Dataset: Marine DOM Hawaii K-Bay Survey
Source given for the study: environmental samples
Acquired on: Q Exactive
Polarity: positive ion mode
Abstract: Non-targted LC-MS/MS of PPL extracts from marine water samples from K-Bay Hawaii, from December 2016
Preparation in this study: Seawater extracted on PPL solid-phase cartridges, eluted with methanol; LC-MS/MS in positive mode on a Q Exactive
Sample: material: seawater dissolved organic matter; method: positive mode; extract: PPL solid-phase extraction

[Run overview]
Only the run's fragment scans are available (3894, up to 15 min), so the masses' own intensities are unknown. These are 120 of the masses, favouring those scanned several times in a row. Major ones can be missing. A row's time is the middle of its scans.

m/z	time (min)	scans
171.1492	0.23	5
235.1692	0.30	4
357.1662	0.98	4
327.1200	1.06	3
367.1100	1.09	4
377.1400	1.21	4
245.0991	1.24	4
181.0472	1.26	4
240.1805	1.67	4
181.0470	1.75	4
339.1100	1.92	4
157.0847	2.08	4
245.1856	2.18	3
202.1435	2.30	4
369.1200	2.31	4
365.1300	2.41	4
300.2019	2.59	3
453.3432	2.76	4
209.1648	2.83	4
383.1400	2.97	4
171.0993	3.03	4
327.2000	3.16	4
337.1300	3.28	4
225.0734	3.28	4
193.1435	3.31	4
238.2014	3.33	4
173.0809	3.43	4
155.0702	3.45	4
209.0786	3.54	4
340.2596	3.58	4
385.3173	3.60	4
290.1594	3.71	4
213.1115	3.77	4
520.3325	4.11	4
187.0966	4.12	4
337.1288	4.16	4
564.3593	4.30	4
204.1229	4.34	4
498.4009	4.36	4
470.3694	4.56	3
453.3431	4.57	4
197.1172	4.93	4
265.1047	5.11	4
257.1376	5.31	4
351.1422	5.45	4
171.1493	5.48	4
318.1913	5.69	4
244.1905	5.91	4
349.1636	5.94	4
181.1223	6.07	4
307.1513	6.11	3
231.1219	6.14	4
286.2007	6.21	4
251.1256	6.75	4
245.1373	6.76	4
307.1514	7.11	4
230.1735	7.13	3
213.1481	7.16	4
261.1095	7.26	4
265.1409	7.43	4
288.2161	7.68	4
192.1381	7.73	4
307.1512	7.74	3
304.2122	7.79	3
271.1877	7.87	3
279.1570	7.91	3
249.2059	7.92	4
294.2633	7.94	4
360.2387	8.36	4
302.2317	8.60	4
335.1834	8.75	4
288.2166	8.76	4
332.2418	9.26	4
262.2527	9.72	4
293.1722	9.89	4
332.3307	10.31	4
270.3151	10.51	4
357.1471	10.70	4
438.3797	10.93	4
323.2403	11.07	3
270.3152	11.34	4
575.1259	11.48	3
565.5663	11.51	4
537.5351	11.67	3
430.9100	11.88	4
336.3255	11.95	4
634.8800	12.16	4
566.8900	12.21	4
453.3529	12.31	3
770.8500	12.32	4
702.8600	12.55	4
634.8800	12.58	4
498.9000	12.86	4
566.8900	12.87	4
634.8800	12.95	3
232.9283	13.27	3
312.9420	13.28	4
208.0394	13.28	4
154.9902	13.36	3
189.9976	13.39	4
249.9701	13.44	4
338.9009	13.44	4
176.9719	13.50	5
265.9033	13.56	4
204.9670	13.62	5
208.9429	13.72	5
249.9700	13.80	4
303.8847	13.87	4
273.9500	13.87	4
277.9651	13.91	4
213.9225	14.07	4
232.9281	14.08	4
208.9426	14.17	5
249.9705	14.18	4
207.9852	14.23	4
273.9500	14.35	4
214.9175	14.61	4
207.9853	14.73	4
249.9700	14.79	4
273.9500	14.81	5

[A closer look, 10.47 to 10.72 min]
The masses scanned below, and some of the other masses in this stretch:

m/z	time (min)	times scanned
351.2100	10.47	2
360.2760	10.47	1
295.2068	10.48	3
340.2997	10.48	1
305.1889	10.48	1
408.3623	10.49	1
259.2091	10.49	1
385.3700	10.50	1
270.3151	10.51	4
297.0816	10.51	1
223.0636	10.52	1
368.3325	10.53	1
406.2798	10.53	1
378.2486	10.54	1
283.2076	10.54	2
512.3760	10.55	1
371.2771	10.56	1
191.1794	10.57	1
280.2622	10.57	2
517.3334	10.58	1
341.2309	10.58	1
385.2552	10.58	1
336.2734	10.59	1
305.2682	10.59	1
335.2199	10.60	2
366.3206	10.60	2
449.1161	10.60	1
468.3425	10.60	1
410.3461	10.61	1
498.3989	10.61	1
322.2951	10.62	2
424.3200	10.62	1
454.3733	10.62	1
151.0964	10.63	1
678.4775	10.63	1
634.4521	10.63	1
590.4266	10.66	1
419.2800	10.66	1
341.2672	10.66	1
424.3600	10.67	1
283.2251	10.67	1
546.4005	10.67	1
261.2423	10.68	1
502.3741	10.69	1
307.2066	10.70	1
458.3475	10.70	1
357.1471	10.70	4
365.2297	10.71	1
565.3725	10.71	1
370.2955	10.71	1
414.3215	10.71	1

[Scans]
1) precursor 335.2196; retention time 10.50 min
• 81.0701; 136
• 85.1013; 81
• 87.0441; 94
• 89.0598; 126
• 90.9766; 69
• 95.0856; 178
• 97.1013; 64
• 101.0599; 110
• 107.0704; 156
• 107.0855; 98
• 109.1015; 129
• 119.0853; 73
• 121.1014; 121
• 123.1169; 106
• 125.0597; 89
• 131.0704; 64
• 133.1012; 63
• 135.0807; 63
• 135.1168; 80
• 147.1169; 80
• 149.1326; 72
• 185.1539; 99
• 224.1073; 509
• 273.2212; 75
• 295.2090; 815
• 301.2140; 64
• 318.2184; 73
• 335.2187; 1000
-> Fragments with one fitting formula: 149.1326 C11H17+, 135.1168 C10H15+, 135.0807 C9H11O+, 133.1012 C10H13+, 123.1169 C9H15+, 121.1014 C9H13+, 119.0853 C9H11+, 109.1015 C8H13+, 107.0855 C8H11+, 107.0704 C4H11O3+, 101.0599 C5H9O2+, 97.1013 C7H13+, 95.0856 C7H11+, 89.0598 C4H9O2+, 87.0441 C4H7O2+, 85.1013 C6H13+, 81.0701 C6H9+. Often a marker: 89.0598 (polyethylene glycol unit); isomers are possible. Formula: undetermined. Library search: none.

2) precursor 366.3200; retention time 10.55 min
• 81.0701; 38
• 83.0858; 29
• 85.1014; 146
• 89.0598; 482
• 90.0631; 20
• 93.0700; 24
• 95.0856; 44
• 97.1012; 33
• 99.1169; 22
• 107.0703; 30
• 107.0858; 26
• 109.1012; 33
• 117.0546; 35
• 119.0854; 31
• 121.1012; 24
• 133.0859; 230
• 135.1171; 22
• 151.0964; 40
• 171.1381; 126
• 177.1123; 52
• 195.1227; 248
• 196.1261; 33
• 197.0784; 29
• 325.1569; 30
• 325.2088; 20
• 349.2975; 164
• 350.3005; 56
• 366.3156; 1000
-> Fragments with one fitting formula: 121.1012 C9H13+, 119.0854 C9H11+, 117.0546 C5H9O3+, 109.1012 C8H13+, 107.0858 C8H11+, 107.0703 C4H11O3+, 97.1012 C7H13+, 95.0856 C7H11+, 89.0598 C4H9O2+, 85.1014 C6H13+, 83.0858 C6H11+, 81.0701 C6H9+. Often a marker: 89.0598 (polyethylene glycol unit); isomers are possible. Formula: undetermined. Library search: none.

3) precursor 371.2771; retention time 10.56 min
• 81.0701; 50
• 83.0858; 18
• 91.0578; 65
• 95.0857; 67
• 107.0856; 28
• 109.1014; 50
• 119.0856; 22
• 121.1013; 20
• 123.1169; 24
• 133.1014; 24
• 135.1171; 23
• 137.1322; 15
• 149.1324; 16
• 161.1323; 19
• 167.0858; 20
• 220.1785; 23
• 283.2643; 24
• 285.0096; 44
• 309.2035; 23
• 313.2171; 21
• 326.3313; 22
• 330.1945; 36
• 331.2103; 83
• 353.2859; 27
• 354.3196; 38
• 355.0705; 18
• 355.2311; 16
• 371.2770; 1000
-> The ion is C19H40NaO5+. Class: Organooxygen compounds. This ion alone may not settle the call.
Annotated peaks: 81.0701: C6H9+; 83.0858: C6H11+; 95.0857: C7H11+; 107.0856: C8H11+; 109.1014: C8H13+; 119.0856: C9H11+; 121.1013: C9H13+; 123.1169: C9H15+; 133.1014: C10H13+; 135.1171: C10H15+; 137.1322: C10H17+; 149.1324: C11H17+; 161.1323: C12H17+; 283.2643: C18H35O2+; 371.2770: precursor

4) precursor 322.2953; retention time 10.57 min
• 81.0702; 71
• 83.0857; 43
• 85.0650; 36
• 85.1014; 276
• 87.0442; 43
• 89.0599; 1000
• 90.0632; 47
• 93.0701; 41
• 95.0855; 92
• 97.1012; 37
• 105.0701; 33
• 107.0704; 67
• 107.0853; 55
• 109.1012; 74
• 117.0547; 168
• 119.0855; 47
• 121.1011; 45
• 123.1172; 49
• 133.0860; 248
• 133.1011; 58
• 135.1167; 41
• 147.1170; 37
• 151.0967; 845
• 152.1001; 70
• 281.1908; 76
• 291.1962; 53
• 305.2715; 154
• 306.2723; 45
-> [M+NH4]+ of C17H36O4; a weak lead is 2-[2-(2-undecoxyethoxy)ethoxy]ethanol, CCCCCCCCCCCOCCOCCOCCO or something close to it. Class: Organooxygen compounds.
Annotated peaks: 81.0702: C6H9+; 83.0857: C6H11+; 85.1014: C6H13+; 87.0442: C4H7O2+; 93.0701: C7H9+; 95.0855: C7H11+; 107.0704: C4H11O3+; 107.0853: C8H11+; 109.1012: C8H13+; 117.0547: C5H9O3+; 119.0855: C9H11+; 121.1011: C9H13+; 123.1172: C9H15+; 133.1011: C10H13+; 135.1167: C10H15+; 151.0967: C6H15O4+

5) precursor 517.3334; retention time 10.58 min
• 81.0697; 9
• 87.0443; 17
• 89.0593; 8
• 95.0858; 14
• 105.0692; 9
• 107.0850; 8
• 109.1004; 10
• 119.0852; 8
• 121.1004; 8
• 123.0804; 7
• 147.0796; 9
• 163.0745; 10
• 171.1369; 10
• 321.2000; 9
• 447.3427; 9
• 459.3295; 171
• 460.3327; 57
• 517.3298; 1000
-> Fragments with one fitting formula: 109.1004 C8H13+, 105.0692 C8H9+, 95.0858 C7H11+, 87.0443 C4H7O2+, 81.0697 C6H9+. Formula: undetermined. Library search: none.

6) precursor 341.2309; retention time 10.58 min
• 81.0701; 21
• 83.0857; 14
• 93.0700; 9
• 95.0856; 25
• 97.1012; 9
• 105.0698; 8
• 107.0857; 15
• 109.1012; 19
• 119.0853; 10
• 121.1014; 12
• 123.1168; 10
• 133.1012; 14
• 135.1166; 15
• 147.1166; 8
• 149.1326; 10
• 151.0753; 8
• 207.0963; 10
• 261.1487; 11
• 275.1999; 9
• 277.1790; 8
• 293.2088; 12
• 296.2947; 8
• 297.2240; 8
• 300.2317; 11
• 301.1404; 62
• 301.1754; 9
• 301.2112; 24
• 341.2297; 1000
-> Ion C17H34NaO5+, likely [M+Na]+ of C17H34O5; structure open. This ion alone may not settle the call.
Annotated peaks: 81.0701: C6H9+; 83.0857: C6H11+; 93.0700: C7H9+; 95.0856: C7H11+; 97.1012: C7H13+; 105.0698: C8H9+; 107.0857: C8H11+; 109.1012: C8H13+; 119.0853: C9H11+; 121.1014: C9H13+; 123.1168: C9H15+; 133.1012: C10H13+; 135.1166: C10H15+; 147.1166: C11H15+; 149.1326: C11H17+; 151.0753: C9H11O2+; 293.2088: C16H30NaO3+ (loss of CH4O2); 341.2297: precursor

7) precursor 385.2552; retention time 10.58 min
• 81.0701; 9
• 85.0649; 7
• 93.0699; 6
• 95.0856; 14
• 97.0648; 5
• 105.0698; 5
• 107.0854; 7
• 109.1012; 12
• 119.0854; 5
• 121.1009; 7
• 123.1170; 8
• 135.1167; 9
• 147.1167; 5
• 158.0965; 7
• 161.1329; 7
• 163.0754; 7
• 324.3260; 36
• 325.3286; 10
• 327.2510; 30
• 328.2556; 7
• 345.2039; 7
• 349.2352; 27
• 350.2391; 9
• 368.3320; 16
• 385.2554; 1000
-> Neutral losses: 2 H2O to 349.2352. Fragments with one fitting formula: 161.1329 C12H17+, 158.0965 C11H12N+, 147.1167 C11H15+, 135.1167 C10H15+, 123.1170 C9H15+, 121.1009 C9H13+, 119.0854 C9H11+, 109.1012 C8H13+, 107.0854 C8H11+, 105.0698 C8H9+, 95.0856 C7H11+, 93.0699 C7H9+, 81.0701 C6H9+. Formula: undetermined. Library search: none.

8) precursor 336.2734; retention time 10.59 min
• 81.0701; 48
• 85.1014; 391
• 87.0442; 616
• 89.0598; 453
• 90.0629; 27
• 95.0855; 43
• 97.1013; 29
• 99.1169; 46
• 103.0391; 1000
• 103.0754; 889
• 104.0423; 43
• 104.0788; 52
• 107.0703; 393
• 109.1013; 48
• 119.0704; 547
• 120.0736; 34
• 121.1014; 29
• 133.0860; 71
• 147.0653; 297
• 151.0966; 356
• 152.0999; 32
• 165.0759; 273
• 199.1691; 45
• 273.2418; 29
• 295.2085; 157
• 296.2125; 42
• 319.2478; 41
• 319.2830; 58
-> Ion C17H38NO5+, likely [M+NH4]+ of C17H34O5; structure open.
Annotated peaks: 81.0701: C6H9+; 85.1014: C6H13+; 87.0442: C4H7O2+; 95.0855: C7H11+; 99.1169: C7H15+; 103.0391: C4H7O3+; 103.0754: C5H11O2+; 107.0703: C4H11O3+; 109.1013: C8H13+; 119.0704: C5H11O3+; 147.0653: C6H11O4+; 151.0966: C6H15O4+; 165.0759: C6H13O5+; 319.2478: C17H35O5+ (loss of NH3)
Possible structures for C17H34O5 [M+NH4]+ (probability): 2-[2-(2-undecoxyethoxy)ethoxy]acetic acid, CCCCCCCCCCCOCCOCCOCC(=O)O, p=43%; other, p=57%

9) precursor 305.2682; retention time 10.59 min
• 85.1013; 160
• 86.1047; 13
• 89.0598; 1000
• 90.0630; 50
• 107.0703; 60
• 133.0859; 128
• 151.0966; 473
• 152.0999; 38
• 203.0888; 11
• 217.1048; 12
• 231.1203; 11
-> Appears at about the same time as scan 4, and the two masses fit one molecule, C17H36O4, as [M+NH4]+ there and [M+H]+ here. [M+H]+ of C17H36O4; a weak lead is 2-[2-(2-undecoxyethoxy)ethoxy]ethanol, CCCCCCCCCCCOCCOCCOCCO or something close to it. Class: Organooxygen compounds.
Annotated peaks: 85.1013: C6H13+; 107.0703: C4H11O3+; 151.0966: C6H15O4+

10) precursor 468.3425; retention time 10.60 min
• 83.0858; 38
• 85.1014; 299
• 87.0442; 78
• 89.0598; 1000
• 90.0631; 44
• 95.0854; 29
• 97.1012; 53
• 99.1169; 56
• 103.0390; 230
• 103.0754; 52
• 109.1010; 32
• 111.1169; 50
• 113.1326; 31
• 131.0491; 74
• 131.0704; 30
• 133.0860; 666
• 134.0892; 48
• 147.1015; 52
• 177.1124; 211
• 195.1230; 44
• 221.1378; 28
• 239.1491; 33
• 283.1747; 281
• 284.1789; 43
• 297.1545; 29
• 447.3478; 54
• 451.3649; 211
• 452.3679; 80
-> Fragments with one fitting formula: 111.1169 C8H15+, 103.0390 C4H7O3+, 99.1169 C7H15+, 97.1012 C7H13+, 89.0598 C4H9O2+, 87.0442 C4H7O2+, 85.1014 C6H13+. Often a marker: 89.0598 (polyethylene glycol unit); isomers are possible. Tentative formulas, best first: C25H46N3O5+, score 0.19. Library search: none.

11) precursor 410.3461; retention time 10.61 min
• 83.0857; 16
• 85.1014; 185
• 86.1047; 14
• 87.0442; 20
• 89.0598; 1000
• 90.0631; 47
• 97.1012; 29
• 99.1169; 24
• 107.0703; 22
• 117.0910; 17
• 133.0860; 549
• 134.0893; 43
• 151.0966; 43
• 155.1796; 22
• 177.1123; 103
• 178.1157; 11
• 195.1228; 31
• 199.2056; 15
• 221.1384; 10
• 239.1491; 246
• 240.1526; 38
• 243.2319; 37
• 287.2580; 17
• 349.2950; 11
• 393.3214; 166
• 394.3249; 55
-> [M+NH4]+ of C21H44O6; a weak lead is 2-[2-[2-[2-(2-undecoxyethoxy)ethoxy]ethoxy]ethoxy]ethanol, CCCCCCCCCCCOCCOCCOCCOCCOCCO or something close to it. Class: Organooxygen compounds.
Annotated peaks: 85.1014: C6H13+; 151.0966: C6H15O4+; 239.1491: C10H23O6+; 393.3214: C21H45O6+ (loss of NH3)

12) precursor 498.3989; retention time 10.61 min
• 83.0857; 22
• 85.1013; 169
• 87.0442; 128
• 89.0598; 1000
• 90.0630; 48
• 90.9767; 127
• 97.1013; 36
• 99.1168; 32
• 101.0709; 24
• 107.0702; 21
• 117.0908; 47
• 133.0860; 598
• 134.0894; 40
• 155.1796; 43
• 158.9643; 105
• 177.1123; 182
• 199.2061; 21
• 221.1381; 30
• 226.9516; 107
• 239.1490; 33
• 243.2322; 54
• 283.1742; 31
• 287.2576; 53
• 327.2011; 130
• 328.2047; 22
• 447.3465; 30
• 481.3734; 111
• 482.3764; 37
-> [M+NH4]+ of C25H52O8; a weak lead is CCCCCCCCCCCOCCOCCOCCOCCOCCOCCOCCO or something close to it. Class: Organooxygen compounds.
Annotated peaks: 85.1013: C6H13+; 87.0442: C4H7O2+; 89.0598: C4H9O2+; 117.0908: C6H13O2+; 133.0860: C6H13O3+; 155.1796: C11H23+; 177.1123: C8H17O4+; 243.2322: C15H31O2+; 327.2011: C14H31O8+; 481.3734: C25H53O8+ (loss of NH3)

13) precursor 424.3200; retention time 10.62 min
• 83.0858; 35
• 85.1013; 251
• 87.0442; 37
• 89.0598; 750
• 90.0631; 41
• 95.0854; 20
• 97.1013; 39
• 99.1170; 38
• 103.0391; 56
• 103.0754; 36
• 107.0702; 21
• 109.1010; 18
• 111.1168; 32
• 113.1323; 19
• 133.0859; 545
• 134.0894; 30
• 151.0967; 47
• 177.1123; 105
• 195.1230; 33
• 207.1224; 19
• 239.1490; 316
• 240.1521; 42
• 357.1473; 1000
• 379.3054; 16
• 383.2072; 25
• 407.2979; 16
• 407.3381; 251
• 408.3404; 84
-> Fragments with one fitting formula: 103.0391 C4H7O3+, 89.0598 C4H9O2+, 85.1013 C6H13+. Often a marker: 89.0598 (polyethylene glycol unit); isomers are possible. Formula: undetermined. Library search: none.

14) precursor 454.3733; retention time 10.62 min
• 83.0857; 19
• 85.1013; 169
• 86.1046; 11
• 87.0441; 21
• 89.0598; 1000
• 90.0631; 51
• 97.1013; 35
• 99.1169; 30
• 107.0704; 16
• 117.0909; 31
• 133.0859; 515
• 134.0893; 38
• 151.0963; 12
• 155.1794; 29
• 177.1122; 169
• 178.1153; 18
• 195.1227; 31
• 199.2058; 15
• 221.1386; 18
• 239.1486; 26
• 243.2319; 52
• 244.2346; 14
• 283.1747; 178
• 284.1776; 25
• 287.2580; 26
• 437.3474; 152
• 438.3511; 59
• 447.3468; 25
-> [M+NH4]+ of C23H48O7; a weak lead is CCCCCCCCCCCOCCOCCOCCOCCOCCOCCO or something close to it. Class: Organooxygen compounds.
Annotated peaks: 85.1013: C6H13+; 89.0598: C4H9O2+; 133.0859: C6H13O3+; 177.1122: C8H17O4+; 243.2319: C15H31O2+; 283.1747: C12H27O7+; 437.3474: C23H49O7+ (loss of NH3)

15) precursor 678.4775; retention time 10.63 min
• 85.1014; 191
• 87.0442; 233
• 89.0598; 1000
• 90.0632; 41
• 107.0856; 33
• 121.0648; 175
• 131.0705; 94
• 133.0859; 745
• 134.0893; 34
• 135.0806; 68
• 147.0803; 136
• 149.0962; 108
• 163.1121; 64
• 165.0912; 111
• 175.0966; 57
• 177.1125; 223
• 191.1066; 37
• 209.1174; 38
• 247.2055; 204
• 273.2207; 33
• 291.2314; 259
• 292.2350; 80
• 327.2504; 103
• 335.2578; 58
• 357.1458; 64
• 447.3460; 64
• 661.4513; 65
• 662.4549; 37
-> [M+NH4]+ of C35H64O11; a weak lead is CCCCCCCCCc1ccc(OCCOCCOCCOCCOCCOCCOCCOCCOCCOCCO)cc1 or something close to it. Class: Phenol ethers.
Annotated peaks: 85.1014: C6H13+; 87.0442: C4H7O2+; 89.0598: C4H9O2+; 121.0648: C8H9O+; 131.0705: C6H11O3+; 133.0859: C6H13O3+; 135.0806: C9H11O+; 147.0803: C10H11O+; 149.0962: C10H13O+; 163.1121: C11H15O+; 165.0912: C10H13O2+; 175.0966: C8H15O4+; 177.1125: C8H17O4+; 247.2055: C17H27O+; 291.2314: C19H31O2+; 335.2578: C21H35O3+; 661.4513: C35H65O11+ (loss of NH3)
Possible structures for C35H64O11 [M+NH4]+ (probability): CCCCCCCCCc1ccc(OCCOCCOCCOCCOCCOCCOCCOCCOCCOCCO)cc1, p=18%; CCCCCCC(C)(C)c1ccc(OCCOCCOCCOCCOCCOCCOCCOCCOCCOCCO)cc1, p=14%; CC(C)CC(C)CC(C)c1ccc(OCCOCCOCCOCCOCCOCCOCCOCCOCCOCCO)cc1, p=6%; other, p=62%

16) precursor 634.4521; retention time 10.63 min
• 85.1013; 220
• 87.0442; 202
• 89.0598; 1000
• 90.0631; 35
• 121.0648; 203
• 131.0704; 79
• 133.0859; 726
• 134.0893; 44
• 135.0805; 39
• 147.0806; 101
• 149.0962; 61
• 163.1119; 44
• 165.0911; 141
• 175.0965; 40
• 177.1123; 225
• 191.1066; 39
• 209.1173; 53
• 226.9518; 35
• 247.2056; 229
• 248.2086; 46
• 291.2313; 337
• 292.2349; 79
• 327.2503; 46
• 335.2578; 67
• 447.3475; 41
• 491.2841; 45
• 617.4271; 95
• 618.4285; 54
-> Neutral formula C33H60O10 ([M+NH4]+); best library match Nonoxynol-9, SMILES CCCCCCCCCc1ccc(OCCOCCOCCOCCOCCOCCOCCOCCOCCO)cc1. (Benzenoids / Phenol ethers).
Annotated peaks: 85.1013: C6H13+; 87.0442: C4H7O2+; 89.0598: C4H9O2+; 121.0648: C8H9O+; 131.0704: C6H11O3+; 133.0859: C6H13O3+; 135.0805: C9H11O+; 147.0806: C10H11O+; 149.0962: C10H13O+; 163.1119: C11H15O+; 165.0911: C10H13O2+; 175.0965: C8H15O4+; 177.1123: C8H17O4+; 191.1066: C12H15O2+; 209.1173: C12H17O3+; 247.2056: C17H27O+; 291.2313: C19H31O2+; 335.2578: C21H35O3+; 491.2841: C24H43O10+; 617.4271: C33H61O10+ (loss of NH3)

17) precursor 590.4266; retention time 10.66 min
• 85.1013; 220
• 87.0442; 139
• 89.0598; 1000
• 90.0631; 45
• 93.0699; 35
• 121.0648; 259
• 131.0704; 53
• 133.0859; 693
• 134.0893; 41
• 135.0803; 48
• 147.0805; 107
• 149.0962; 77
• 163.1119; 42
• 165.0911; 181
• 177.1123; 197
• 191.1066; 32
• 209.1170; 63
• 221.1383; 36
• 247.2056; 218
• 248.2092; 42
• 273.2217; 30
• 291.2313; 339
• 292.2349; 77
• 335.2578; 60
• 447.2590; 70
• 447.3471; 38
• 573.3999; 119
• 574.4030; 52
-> [M+NH4]+ of C31H56O9; a weak lead is CCCCCCCCCc1ccc(OCCOCCOCCOCCOCCOCCOCCOCCO)cc1 or something close to it. Class: Phenol ethers.
Annotated peaks: 85.1013: C6H13+; 87.0442: C4H7O2+; 121.0648: C8H9O+; 131.0704: C6H11O3+; 135.0803: C9H11O+; 147.0805: C10H11O+; 149.0962: C10H13O+; 163.1119: C11H15O+; 165.0911: C10H13O2+; 209.1170: C12H17O3+; 247.2056: C17H27O+; 291.2313: C19H31O2+; 447.2590: C22H39O9+; 573.3999: C31H57O9+ (loss of NH3)
Possible structures for C31H56O9 [M+NH4]+ (probability): CCCCCCCCCc1ccc(OCCOCCOCCOCCOCCOCCOCCOCCO)cc1, p=30%; CCCCCCC(C)(C)c1ccc(OCCOCCOCCOCCOCCOCCOCCOCCO)cc1, p=20%; other, p=50%

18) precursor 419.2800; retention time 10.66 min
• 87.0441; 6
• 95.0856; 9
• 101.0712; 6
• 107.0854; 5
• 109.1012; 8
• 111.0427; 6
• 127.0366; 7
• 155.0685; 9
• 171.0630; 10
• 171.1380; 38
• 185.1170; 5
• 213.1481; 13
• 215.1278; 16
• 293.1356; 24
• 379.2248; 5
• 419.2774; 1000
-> Fragments with one fitting formula: 109.1012 C8H13+, 107.0854 C8H11+, 101.0712 C4H9N2O+, 95.0856 C7H11+, 87.0441 C4H7O2+. Formula: undetermined. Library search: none.

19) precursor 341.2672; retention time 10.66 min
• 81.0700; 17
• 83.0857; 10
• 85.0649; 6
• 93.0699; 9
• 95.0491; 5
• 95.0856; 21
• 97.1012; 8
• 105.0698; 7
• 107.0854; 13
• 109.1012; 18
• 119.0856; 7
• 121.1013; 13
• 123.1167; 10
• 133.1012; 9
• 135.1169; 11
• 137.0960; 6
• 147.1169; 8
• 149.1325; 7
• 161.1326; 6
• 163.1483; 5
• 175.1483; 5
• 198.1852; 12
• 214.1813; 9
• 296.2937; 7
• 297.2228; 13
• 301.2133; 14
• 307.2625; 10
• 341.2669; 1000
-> The ion is C20H37O4+. A better scan would help confirm this.
Annotated peaks: 81.0700: C6H9+; 83.0857: C6H11+; 85.0649: C5H9O+; 93.0699: C7H9+; 95.0491: C6H7O+; 95.0856: C7H11+; 97.1012: C7H13+; 105.0698: C8H9+; 107.0854: C8H11+; 109.1012: C8H13+; 119.0856: C9H11+; 121.1013: C9H13+; 123.1167: C9H15+; 133.1012: C10H13+; 135.1169: C10H15+; 137.0960: C9H13O+; 147.1169: C11H15+; 149.1325: C11H17+; 161.1326: C12H17+; 163.1483: C12H19+; 175.1483: C13H19+; 341.2669: precursor

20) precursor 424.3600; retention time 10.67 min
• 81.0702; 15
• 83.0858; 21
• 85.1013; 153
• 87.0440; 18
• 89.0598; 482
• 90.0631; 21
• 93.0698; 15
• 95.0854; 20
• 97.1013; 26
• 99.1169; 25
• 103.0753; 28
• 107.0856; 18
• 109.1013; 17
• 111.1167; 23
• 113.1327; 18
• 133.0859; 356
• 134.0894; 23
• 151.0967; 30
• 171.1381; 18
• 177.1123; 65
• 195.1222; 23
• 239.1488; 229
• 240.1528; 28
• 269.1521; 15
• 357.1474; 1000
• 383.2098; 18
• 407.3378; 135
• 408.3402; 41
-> The ion is C22H50NO6+. Class: Organooxygen compounds.
Annotated peaks: 85.1013: C6H13+; 239.1488: C10H23O6+; 407.3378: C22H47O6+ (loss of NH3)

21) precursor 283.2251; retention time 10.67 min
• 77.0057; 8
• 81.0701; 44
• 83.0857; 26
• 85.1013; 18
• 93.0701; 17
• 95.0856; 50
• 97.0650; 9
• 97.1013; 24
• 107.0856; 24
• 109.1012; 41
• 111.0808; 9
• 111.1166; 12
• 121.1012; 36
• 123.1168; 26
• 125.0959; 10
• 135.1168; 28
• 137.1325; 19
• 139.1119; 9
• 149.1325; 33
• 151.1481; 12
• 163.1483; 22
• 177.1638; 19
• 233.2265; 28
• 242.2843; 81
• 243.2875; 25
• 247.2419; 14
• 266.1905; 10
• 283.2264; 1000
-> Ion C15H32NaO3+, likely [M+Na]+ of C15H32O3; structure open. This ion alone may not settle the call.
Annotated peaks: 81.0701: C6H9+; 83.0857: C6H11+; 85.1013: C6H13+; 93.0701: C7H9+; 95.0856: C7H11+; 97.0650: C6H9O+; 97.1013: C7H13+; 107.0856: C8H11+; 109.1012: C8H13+; 111.0808: C7H11O+; 111.1166: C8H15+; 121.1012: C9H13+; 123.1168: C9H15+; 125.0959: C8H13O+; 135.1168: C10H15+; 137.1325: C10H17+; 139.1119: C9H15O+; 149.1325: C11H17+; 151.1481: C11H19+; 163.1483: C12H19+; 177.1638: C13H21+; 283.2264: precursor

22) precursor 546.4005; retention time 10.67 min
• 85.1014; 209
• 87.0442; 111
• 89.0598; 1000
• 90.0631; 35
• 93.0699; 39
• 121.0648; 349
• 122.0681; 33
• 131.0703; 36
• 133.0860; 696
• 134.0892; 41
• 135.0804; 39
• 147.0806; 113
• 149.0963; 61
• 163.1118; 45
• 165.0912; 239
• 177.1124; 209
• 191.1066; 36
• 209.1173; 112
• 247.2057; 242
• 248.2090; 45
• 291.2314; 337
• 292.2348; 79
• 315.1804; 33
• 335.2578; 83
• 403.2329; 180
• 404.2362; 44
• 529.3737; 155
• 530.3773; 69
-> [M+NH4]+ of C29H52O8; a weak lead is CCCCCCCCCc1ccc(OCCOCCOCCOCCOCCOCCOCCO)cc1 or something close to it. Class: Benzene and substituted derivatives.
Annotated peaks: 85.1014: C6H13+; 87.0442: C4H7O2+; 121.0648: C8H9O+; 147.0806: C10H11O+; 149.0963: C10H13O+; 163.1118: C11H15O+; 165.0912: C10H13O2+; 209.1173: C12H17O3+; 247.2057: C17H27O+; 291.2314: C19H31O2+; 403.2329: C20H35O8+; 529.3737: C29H53O8+ (loss of NH3)
Possible structures for C29H52O8 [M+NH4]+ (probability): CCCCCCCCCc1ccc(OCCOCCOCCOCCOCCOCCOCCO)cc1, p=22%; CCCCCCC(C)(C)c1ccc(OCCOCCOCCOCCOCCOCCOCCO)cc1, p=18%; other, p=60%

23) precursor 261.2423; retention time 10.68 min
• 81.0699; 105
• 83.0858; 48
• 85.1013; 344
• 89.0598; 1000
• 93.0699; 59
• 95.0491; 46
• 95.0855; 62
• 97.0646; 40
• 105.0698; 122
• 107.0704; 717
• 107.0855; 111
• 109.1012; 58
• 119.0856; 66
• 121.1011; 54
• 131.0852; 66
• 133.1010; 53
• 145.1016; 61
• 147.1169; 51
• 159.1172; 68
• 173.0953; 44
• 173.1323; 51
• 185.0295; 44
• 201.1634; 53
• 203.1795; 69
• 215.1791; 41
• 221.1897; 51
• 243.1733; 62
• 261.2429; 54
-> Comes out with scan 21, and the two masses fit one molecule, C15H32O3, as [M+Na]+ there and [M+H]+ here. [M+H]+ of C15H32O3; a weak lead is 2-(2-undecoxyethoxy)ethanol, CCCCCCCCCCCOCCOCCO or something close to it.
Annotated peaks: 81.0699: C6H9+; 83.0858: C6H11+; 85.1013: C6H13+; 93.0699: C7H9+; 95.0855: C7H11+; 97.0646: C6H9O+; 107.0704: C4H11O3+; 107.0855: C8H11+; 109.1012: C8H13+; 121.1011: C9H13+; 261.2429: precursor
Possible structures for C15H32O3 [M+H]+ (probability): 2-(2-undecoxyethoxy)ethanol, CCCCCCCCCCCOCCOCCO, p=24%; other, p=76%

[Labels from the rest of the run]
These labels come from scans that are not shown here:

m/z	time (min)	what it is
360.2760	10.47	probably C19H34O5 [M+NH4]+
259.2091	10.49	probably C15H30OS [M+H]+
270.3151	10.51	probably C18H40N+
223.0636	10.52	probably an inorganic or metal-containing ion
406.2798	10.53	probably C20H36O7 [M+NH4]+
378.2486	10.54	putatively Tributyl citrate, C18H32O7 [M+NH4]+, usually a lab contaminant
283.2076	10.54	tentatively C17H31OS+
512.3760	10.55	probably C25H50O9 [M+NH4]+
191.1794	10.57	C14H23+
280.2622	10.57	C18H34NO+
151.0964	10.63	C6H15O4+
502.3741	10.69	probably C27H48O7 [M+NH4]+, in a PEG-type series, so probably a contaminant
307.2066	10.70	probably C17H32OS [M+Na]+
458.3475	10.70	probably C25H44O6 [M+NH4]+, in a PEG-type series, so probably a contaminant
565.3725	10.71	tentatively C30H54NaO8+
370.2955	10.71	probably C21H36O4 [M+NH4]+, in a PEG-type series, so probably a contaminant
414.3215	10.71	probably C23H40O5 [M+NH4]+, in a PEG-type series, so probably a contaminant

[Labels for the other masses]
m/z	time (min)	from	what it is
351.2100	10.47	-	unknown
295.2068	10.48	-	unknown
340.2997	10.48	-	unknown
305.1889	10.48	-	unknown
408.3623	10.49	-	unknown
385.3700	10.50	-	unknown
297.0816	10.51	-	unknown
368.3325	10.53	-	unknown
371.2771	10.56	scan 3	probably C19H40NaO5+
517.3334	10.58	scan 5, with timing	probably [M+Na]+ of the molecule that gives 512.3760 (C25H50O9)
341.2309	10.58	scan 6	probably C17H34O5 [M+Na]+
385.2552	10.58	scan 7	unknown
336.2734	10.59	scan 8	probably C17H34O5 [M+NH4]+
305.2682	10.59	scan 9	tentatively 2-[2-(2-undecoxyethoxy)ethoxy]ethanol or an isomer, C17H36O4 [M+H]+, usually a lab contaminant
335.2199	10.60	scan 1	unknown
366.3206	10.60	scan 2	unknown
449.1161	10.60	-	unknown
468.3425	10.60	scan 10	unknown
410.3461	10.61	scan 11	tentatively 2-[2-[2-[2-(2-undecoxyethoxy)ethoxy]ethoxy]ethoxy]ethanol or an isomer, C21H44O6 [M+NH4]+, usually a lab contaminant
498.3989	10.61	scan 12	tentatively CCCCCCCCCCCOCCOCCOCCOCCOCCOCCOCCO or an isomer, C25H52O8 [M+NH4]+, usually a lab contaminant
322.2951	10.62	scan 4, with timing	probably [M+NH4]+ of the molecule that gives 305.2682 (tentatively 2-[2-(2-undecoxyethoxy)ethoxy]ethanol or an isomer), usually a lab contaminant
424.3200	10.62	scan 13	unknown
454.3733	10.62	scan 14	tentatively CCCCCCCCCCCOCCOCCOCCOCCOCCOCCO or an isomer, C23H48O7 [M+NH4]+, usually a lab contaminant
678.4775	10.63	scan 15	tentatively CCCCCCCCCc1ccc(OCCOCCOCCOCCOCCOCCOCCOCCOCCOCCO)cc1 or an isomer, C35H64O11 [M+NH4]+, usually a lab contaminant
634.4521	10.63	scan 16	putatively Nonoxynol-9, C33H60O10 [M+NH4]+, usually a lab contaminant
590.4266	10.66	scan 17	tentatively CCCCCCCCCc1ccc(OCCOCCOCCOCCOCCOCCOCCOCCO)cc1 or an isomer, C31H56O9 [M+NH4]+, usually a lab contaminant
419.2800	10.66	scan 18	unknown
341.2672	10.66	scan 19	probably C20H37O4+
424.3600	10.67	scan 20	C22H50NO6+
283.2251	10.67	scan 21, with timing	probably [M+Na]+ of the molecule that gives 261.2423 (tentatively 2-(2-undecoxyethoxy)ethanol or an isomer), usually a lab contaminant
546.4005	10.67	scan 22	tentatively CCCCCCCCCc1ccc(OCCOCCOCCOCCOCCOCCOCCO)cc1 or an isomer, C29H52O8 [M+NH4]+, usually a lab contaminant
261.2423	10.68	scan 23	tentatively 2-(2-undecoxyethoxy)ethanol or an isomer, C15H32O3 [M+H]+, usually a lab contaminant
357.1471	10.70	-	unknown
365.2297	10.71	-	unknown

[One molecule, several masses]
- At 10.55 min, 2 masses probably come from one molecule, C25H50O9: 512.3760 [M+NH4]+ and 517.3334 [M+Na]+.
- At 10.59 min, 2 masses probably come from one molecule, tentatively 2-[2-(2-undecoxyethoxy)ethoxy]ethanol or an isomer (C17H36O4), usually a lab contaminant: 305.2682 [M+H]+ and 322.2951 [M+NH4]+.
- At 10.68 min, 2 masses probably come from one molecule, tentatively 2-(2-undecoxyethoxy)ethanol or an isomer (C15H32O3), usually a lab contaminant: 261.2423 [M+H]+ and 283.2251 [M+Na]+.